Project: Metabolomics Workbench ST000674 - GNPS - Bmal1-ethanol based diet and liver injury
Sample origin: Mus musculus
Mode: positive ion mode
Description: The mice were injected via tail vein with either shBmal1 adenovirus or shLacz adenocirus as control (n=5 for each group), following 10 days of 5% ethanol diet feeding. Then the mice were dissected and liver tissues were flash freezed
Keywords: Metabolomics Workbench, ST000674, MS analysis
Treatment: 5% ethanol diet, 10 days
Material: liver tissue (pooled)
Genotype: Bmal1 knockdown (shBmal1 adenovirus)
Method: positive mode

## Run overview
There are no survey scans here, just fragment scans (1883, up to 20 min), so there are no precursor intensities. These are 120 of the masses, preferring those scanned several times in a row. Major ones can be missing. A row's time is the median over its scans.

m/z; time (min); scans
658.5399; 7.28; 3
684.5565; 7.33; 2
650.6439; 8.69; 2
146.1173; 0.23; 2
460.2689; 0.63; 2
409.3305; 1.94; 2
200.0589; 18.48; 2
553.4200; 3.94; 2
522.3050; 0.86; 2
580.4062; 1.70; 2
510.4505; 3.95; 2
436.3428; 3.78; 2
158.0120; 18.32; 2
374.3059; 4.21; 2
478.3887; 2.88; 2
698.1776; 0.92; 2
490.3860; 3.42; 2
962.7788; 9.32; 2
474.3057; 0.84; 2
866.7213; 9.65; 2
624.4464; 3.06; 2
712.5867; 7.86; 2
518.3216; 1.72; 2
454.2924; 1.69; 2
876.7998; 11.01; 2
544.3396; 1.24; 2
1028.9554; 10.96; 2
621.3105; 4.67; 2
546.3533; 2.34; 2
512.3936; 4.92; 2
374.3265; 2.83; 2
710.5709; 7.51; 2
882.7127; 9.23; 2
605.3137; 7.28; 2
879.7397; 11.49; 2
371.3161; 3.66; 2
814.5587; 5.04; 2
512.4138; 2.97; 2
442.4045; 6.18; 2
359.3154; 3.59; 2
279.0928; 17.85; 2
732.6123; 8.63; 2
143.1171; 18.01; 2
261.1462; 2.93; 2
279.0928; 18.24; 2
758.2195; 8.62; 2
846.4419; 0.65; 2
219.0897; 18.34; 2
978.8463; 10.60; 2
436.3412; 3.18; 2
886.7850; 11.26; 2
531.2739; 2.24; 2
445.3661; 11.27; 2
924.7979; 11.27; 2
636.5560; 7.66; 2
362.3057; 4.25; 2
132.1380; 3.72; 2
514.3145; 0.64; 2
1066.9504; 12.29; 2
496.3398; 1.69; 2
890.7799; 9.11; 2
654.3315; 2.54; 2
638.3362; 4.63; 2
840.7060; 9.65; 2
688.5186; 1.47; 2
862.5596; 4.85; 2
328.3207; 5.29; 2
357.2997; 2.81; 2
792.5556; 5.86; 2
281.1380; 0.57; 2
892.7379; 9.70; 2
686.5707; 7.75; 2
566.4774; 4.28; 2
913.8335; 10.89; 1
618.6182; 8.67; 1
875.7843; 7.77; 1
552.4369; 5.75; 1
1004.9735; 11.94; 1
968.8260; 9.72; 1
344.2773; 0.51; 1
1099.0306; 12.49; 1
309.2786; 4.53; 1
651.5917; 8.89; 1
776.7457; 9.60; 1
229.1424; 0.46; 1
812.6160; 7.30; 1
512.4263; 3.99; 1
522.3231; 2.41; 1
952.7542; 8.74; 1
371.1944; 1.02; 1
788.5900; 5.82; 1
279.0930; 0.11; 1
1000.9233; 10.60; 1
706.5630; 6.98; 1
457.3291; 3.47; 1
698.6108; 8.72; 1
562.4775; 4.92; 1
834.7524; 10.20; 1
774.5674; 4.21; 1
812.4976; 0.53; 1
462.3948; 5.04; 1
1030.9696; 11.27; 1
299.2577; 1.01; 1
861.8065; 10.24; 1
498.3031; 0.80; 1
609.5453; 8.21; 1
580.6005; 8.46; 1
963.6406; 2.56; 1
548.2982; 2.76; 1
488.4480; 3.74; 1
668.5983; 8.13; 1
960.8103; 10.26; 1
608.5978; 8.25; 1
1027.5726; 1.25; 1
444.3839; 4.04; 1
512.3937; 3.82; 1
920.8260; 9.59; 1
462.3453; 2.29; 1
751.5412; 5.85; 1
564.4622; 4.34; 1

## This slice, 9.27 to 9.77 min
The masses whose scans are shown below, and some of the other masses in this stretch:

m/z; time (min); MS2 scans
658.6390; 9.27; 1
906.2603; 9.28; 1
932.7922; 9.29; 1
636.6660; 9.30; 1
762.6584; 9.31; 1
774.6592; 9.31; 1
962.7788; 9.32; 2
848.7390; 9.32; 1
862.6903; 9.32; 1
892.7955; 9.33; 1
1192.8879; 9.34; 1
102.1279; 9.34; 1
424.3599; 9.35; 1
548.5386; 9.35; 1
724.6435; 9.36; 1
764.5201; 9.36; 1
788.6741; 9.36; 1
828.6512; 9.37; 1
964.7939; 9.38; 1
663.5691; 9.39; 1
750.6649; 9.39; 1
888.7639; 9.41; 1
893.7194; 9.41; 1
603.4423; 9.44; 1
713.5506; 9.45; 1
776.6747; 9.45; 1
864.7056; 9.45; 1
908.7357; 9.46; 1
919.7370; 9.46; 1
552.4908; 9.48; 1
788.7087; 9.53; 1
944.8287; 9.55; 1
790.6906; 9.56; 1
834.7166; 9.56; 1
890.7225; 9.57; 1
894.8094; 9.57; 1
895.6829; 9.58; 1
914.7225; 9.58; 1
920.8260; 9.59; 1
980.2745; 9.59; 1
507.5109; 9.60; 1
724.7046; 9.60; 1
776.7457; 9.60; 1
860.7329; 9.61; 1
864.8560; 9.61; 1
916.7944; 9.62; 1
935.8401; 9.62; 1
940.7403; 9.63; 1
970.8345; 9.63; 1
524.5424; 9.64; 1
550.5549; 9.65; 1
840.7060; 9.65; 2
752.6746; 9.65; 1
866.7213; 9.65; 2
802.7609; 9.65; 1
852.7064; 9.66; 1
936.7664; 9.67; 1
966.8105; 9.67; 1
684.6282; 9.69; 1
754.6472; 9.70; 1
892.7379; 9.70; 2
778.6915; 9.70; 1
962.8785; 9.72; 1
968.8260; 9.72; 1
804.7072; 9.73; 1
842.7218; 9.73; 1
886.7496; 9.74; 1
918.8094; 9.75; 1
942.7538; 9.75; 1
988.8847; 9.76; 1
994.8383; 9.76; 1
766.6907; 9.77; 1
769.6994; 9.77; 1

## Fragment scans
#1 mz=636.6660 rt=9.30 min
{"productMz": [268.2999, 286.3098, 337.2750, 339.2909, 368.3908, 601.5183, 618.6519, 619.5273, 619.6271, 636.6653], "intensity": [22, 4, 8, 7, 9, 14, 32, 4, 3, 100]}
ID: Peaks explained: 618.6519 C42H84NO+, 368.3908 C24H50NO+, 286.3098 C18H40NO+, 268.2999 C18H38N+. Ion C42H86NO2+, likely [M+H]+ of C42H85NO2; structure open.
Structure candidates for C42H85NO2 [M+H]+, most likely first: N-[(2S,3R)-3-hydroxyoctadecan-2-yl]tetracosanamide, CCCCCCCCCCCCCCCCCCCCCCCC(=O)NC(C)C(O)CCCCCCCCCCCCCCC (0.28); none of these (0.72)

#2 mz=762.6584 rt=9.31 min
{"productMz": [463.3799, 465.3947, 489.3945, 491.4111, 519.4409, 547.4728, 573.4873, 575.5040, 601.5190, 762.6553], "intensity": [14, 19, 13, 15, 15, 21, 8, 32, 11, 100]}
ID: Peaks explained: 575.5040 C37H67O4+, 547.4728 C35H63O4+, 519.4409 C33H59O4+, 491.4111 C31H55O4+, 465.3947 C29H53O4+, 463.3799 C29H51O4+. Lipid: TG 44:3 (C47H84O6, [M+NH4]+).

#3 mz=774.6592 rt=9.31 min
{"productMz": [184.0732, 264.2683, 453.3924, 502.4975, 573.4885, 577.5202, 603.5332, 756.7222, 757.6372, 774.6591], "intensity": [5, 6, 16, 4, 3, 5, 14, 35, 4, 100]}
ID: Fragments: 603.5332 C39H71O4+, 453.3924 C28H53O4+. [M+NH4]+ of TG 45:4, C48H84O6 (rule-based lipid annotation).

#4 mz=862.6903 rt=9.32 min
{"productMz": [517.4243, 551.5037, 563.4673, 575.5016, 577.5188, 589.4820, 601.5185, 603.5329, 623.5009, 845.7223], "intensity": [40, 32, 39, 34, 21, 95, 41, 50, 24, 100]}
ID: Fragment formulas: 603.5329 C39H71O4+, 601.5185 C39H69O4+, 589.4820 C37H65O5+. The ion is C55H92NO6+. Class: Glycerolipids.

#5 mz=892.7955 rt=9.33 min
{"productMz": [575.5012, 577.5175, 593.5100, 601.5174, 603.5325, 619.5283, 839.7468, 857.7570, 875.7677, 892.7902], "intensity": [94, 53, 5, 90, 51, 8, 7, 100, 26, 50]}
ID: Losses from the precursor: NH3 to 875.7677, H2O + NH3 to 857.7570. No formula scored well. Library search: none.

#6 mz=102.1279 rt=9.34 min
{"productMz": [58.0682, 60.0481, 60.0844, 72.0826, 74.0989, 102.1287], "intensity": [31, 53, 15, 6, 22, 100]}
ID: Tentative composition C6H16N+. Some main peaks are unassigned, so the spectrum may be mixed.

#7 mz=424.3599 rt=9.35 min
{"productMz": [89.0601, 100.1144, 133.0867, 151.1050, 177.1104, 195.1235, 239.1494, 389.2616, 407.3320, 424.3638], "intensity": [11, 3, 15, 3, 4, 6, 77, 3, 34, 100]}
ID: Assigned product ions: 239.1494 C10H23O6+, 195.1235 C8H19O5+. [M+NH4]+ of C22H46O6: Laureth-5, CCCCCCCCCCCCOCCOCCOCCOCCOCCO, or an isomer much like it. Class: Organooxygen compounds.
Structure candidates for C22H46O6 [M+NH4]+, most likely first: Laureth-5, CCCCCCCCCCCCOCCOCCOCCOCCOCCO (0.39); CCCCCCCCCCC(C)OCCOCCOCCOCCOCCO (0.04); none of these (0.57)

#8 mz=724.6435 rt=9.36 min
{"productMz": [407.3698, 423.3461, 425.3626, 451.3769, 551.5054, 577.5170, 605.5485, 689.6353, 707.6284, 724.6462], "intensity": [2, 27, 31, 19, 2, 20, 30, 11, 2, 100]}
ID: Peaks explained: 605.5485 C39H73O4+, 577.5170 C37H69O4+, 425.3626 C26H49O4+, 423.3461 C26H47O4+. The ion is C44H86NO6+. Class: Glycerolipids.

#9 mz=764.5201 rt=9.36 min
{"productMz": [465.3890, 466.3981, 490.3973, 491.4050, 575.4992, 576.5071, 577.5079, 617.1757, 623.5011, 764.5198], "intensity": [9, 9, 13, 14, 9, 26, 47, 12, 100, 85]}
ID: Level 3: PE 38:6 | C43H74NO8P | [M+H]+.

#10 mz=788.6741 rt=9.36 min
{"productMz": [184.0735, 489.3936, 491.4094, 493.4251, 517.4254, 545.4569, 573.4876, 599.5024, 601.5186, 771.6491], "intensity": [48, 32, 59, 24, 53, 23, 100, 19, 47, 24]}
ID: Assigned ions: 601.5186 C39H69O4+, 573.4876 C37H65O4+, 517.4254 C33H57O4+, 491.4094 C31H55O4+. Lipid: TG 46:4 (C49H86O6, [M+NH4]+).

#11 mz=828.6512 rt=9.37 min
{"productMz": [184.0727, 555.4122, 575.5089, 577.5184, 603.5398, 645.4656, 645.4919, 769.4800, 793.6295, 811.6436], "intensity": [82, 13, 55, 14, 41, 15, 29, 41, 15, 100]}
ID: Precursor ion composition C47H91NO8P+; no structure assigned.

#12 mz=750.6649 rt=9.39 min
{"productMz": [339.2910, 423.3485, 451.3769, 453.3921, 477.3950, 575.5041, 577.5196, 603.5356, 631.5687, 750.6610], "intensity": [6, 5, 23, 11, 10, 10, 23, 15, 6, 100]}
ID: The ion is C46H88NO6+. Class: Glycerolipids.

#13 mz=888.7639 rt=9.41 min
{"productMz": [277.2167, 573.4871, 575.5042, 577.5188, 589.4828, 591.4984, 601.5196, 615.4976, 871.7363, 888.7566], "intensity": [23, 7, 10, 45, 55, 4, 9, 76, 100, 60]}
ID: Fragment formulas: 871.7363 C55H99O7+, 615.4976 C39H67O5+, 589.4828 C37H65O5+, 577.5188 C37H69O4+. Level 4: C55H98O7 | [M+NH4]+.

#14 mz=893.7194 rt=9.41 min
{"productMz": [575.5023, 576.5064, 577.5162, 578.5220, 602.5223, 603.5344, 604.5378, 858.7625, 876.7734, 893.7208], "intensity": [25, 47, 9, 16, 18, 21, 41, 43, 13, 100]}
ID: Elutes with scan 13, and together they fit one molecule, C55H98O7, as [M+NH4]+ there and [M+Na]+ here. The ion is then C55H98NaO7+.

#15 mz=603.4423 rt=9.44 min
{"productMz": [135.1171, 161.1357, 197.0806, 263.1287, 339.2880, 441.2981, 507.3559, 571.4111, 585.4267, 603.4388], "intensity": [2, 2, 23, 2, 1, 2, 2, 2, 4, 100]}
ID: Fragments with one fitting formula: 135.1171 C10H15+. No formula scored well. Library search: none.

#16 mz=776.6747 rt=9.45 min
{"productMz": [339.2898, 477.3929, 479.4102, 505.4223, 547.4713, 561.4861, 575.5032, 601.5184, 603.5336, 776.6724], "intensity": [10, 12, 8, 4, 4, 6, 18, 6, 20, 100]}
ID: Fragment formulas: 603.5336 C39H71O4+, 575.5032 C37H67O4+, 477.3929 C30H53O4+. triacylglycerol; TG 45:3; C48H86O6; [M+NH4]+.

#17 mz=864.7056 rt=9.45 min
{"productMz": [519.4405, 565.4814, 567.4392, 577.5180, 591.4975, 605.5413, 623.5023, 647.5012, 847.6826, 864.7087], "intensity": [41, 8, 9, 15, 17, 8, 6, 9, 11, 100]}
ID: Assigned ions: 847.6826 C55H91O6+, 591.4975 C37H67O5+, 577.5180 C37H69O4+, 519.4405 C33H59O4+. Level 3: TG 52:8 | C55H90O6 | [M+NH4]+.

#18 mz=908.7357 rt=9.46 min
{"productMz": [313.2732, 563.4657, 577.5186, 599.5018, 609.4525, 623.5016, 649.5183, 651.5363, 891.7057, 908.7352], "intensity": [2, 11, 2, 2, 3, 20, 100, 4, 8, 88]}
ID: Tentative composition C55H99NNaO7+. Another ion of the same compound would help confirm this.

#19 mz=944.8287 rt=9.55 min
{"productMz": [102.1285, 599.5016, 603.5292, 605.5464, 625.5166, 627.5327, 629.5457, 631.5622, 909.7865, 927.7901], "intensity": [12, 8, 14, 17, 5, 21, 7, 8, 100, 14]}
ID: Assigned product ions: 909.7865 C59H105O6+, 627.5327 C41H71O4+, 599.5016 C39H67O4+. Tentative composition C59H110NO7+.

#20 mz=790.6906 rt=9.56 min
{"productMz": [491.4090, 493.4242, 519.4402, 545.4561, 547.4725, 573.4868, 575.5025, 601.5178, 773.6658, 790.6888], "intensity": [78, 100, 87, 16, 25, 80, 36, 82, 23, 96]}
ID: Peaks explained: 601.5178 C39H69O4+, 519.4402 C33H59O4+, 493.4242 C31H57O4+. triacylglycerol; TG 46:3; C49H88O6; [M+NH4]+.

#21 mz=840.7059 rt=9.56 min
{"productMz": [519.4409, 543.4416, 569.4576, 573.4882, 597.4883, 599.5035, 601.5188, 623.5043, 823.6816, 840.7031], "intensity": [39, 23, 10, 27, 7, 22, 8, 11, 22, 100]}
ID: Peaks explained: 573.4882 C37H65O4+, 543.4416 C35H59O4+, 519.4409 C33H59O4+. Level 3: TG 50:6 | C53H90O6 | [M+NH4]+.

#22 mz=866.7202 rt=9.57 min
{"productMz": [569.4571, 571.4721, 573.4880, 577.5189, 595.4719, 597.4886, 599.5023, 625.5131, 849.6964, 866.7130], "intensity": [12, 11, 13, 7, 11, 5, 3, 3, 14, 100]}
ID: Assigned ions: 849.6964 C55H93O6+, 573.4880 C37H65O4+, 569.4571 C37H61O4+. triacylglycerol; TG 52:7; C55H92O6; [M+NH4]+.

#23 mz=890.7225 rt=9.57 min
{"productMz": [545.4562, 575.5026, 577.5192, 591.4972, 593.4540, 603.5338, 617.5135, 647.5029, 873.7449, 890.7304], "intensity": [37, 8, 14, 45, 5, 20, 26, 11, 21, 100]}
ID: Assigned product ions: 617.5135 C39H69O5+, 603.5338 C39H71O4+, 591.4972 C37H67O5+, 545.4562 C35H61O4+. [M+NH4]+ of TG 54:9, C57H92O6 (rule-based lipid annotation).

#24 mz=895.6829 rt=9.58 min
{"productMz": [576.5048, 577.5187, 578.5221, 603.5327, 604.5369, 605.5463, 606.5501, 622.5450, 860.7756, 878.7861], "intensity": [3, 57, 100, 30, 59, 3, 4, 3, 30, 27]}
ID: Tentative composition C57H92NaO6+.

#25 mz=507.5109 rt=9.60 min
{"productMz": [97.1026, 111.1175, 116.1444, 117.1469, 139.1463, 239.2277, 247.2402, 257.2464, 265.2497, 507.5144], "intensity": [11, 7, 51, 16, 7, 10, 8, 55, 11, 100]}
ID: Fragments with one fitting formula: 111.1175 C8H15+. No formula scored well. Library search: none.

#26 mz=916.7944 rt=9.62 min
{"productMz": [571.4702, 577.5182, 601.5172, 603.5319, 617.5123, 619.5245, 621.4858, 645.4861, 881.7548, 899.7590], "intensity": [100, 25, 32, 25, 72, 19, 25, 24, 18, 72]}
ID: Assigned ions: 881.7548 C57H101O6+, 617.5123 C39H69O5+, 603.5319 C39H71O4+, 601.5172 C39H69O4+, 577.5182 C37H69O4+, 571.4702 C37H63O4+. Ion C57H106NO7+, likely [M+NH4]+ of C57H102O7; structure open. Class: Glycerolipids.

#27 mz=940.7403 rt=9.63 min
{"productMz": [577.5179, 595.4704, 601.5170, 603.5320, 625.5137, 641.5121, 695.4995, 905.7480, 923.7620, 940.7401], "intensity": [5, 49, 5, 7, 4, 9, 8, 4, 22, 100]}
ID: Peaks explained: 641.5121 C41H69O5+, 603.5320 C39H71O4+, 601.5170 C39H69O4+, 595.4704 C39H63O4+, 577.5179 C37H69O4+. Lipid: TG 58:12 (C61H94O6, [M+NH4]+).

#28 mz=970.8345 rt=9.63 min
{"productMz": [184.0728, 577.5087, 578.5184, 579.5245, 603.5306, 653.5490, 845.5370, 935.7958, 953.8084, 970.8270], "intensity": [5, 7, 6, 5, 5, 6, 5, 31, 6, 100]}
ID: Losses from the precursor: NH3 to 953.8084, H2O + NH3 to 935.7958. No formula scored well. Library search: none.

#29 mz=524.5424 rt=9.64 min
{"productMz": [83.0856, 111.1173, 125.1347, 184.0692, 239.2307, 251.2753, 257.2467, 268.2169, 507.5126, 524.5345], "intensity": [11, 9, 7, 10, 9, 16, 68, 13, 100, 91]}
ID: Ranked ion formulas (unconfirmed): C34H70NO2+, score 0.56. Top candidate: [M+H]+ of C34H69NO2. Under C34H70NO2+: assigned ions: 507.5126 C34H67O2+, 257.2467 C16H33O2+. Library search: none.

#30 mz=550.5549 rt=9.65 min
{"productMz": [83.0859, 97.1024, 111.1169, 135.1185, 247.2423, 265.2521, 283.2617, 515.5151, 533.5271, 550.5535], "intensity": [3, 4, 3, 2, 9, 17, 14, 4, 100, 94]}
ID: Assigned product ions: 533.5271 C36H69O2+, 265.2521 C18H33O+. The ion is C36H72NO2+.

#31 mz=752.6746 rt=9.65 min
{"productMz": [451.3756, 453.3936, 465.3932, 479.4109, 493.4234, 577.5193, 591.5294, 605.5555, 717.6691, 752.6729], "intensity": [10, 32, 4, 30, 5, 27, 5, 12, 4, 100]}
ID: Assigned product ions: 577.5193 C37H69O4+, 479.4109 C30H55O4+, 453.3936 C28H53O4+. [M+NH4]+ of TG 43:1, C46H86O6 (rule-based lipid annotation). Sum composition; the individual chains are not resolved.

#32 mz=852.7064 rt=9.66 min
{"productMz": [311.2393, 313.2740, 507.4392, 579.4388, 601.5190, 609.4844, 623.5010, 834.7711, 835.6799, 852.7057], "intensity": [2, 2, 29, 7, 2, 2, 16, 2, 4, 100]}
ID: Fragments: 835.6799 C54H91O6+, 623.5010 C41H67O4+, 609.4844 C40H65O4+, 601.5190 C39H69O4+, 579.4388 C38H59O4+, 507.4392 C32H59O4+. [M+NH4]+ of TG 51:7, C54H90O6 (rule-based lipid annotation).

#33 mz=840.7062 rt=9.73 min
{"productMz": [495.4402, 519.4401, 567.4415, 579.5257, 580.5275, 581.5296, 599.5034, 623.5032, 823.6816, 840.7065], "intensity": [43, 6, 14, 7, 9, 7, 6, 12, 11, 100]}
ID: Assigned product ions: 567.4415 C37H59O4+, 495.4402 C31H59O4+. The ion is C53H94NO6+. Class: Glycerolipids.

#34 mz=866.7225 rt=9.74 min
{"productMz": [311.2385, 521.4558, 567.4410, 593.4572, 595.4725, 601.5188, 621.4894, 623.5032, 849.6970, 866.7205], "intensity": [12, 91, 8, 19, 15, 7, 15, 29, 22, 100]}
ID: Assigned ions: 849.6970 C55H93O6+, 623.5032 C41H67O4+, 621.4894 C41H65O4+, 595.4725 C39H63O4+, 593.4572 C39H61O4+, 521.4558 C33H61O4+. triacylglycerol; TG 52:7; C55H92O6; [M+NH4]+.

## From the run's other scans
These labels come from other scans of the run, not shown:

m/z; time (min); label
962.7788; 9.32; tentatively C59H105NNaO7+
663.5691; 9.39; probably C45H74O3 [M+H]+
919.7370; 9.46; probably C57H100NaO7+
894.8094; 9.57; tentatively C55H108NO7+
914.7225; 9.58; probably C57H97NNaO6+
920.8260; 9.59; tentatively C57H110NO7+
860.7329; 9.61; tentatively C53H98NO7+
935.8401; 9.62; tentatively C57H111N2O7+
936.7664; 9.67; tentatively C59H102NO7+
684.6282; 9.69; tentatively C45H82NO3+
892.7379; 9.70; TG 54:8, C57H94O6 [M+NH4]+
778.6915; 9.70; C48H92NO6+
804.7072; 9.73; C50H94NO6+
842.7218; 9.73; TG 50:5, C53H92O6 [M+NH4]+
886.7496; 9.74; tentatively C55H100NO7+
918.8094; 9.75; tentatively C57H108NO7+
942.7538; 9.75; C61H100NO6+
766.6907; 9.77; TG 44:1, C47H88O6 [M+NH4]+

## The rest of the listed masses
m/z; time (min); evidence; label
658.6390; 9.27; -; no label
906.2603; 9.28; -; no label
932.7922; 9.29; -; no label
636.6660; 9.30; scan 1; probably C42H85NO2 [M+H]+
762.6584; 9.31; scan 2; TG 44:3, C47H84O6 [M+NH4]+
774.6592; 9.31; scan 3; TG 45:4, C48H84O6 [M+NH4]+
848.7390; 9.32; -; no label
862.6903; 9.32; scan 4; C55H92NO6+
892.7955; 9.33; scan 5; no label
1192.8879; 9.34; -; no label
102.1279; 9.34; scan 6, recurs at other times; tentatively C6H16N+ (the spectrum may be mixed) (perhaps background, or a peak's tail)
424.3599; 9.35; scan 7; Laureth-5 or an isomer, C22H46O6 [M+NH4]+, usually a lab contaminant
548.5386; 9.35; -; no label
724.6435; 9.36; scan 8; C44H86NO6+
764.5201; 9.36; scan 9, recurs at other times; PE 38:6, C43H74NO8P [M+H]+ (perhaps background, or a peak's tail)
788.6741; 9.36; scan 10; TG 46:4, C49H86O6 [M+NH4]+
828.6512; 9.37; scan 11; C47H91NO8P+
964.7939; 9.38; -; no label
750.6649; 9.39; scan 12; C46H88NO6+
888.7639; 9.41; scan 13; probably C55H98O7 [M+NH4]+
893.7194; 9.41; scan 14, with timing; probably [M+Na]+ of the molecule that gives 888.7639 (C55H98O7)
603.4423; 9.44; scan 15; no label
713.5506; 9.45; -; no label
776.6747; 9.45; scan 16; TG 45:3, C48H86O6 [M+NH4]+
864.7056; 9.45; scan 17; TG 52:8, C55H90O6 [M+NH4]+
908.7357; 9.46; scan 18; tentatively C55H99NNaO7+
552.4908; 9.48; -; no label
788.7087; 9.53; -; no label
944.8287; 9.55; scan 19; tentatively C59H110NO7+
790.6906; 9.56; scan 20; TG 46:3, C49H88O6 [M+NH4]+
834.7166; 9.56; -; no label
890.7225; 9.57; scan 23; TG 54:9, C57H92O6 [M+NH4]+
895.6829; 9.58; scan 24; tentatively C57H92NaO6+
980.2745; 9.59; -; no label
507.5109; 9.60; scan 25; no label
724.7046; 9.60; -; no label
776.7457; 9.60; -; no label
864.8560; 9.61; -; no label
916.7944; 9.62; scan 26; probably C57H102O7 [M+NH4]+
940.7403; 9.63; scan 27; TG 58:12, C61H94O6 [M+NH4]+
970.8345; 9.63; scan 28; no label
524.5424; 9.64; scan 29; no label
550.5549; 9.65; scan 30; C36H72NO2+
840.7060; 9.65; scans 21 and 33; TG 50:6, C53H90O6 [M+NH4]+
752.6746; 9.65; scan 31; TG 43:1, C46H86O6 [M+NH4]+
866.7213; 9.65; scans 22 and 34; TG 52:7, C55H92O6 [M+NH4]+
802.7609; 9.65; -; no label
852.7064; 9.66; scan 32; TG 51:7, C54H90O6 [M+NH4]+
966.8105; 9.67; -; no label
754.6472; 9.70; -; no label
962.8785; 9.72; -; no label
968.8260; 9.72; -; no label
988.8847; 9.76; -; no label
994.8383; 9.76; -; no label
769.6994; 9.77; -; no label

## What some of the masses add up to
- At 9.41 min, 2 masses probably come from one molecule, C55H98O7: 888.7639 [M+NH4]+ and 893.7194 [M+Na]+.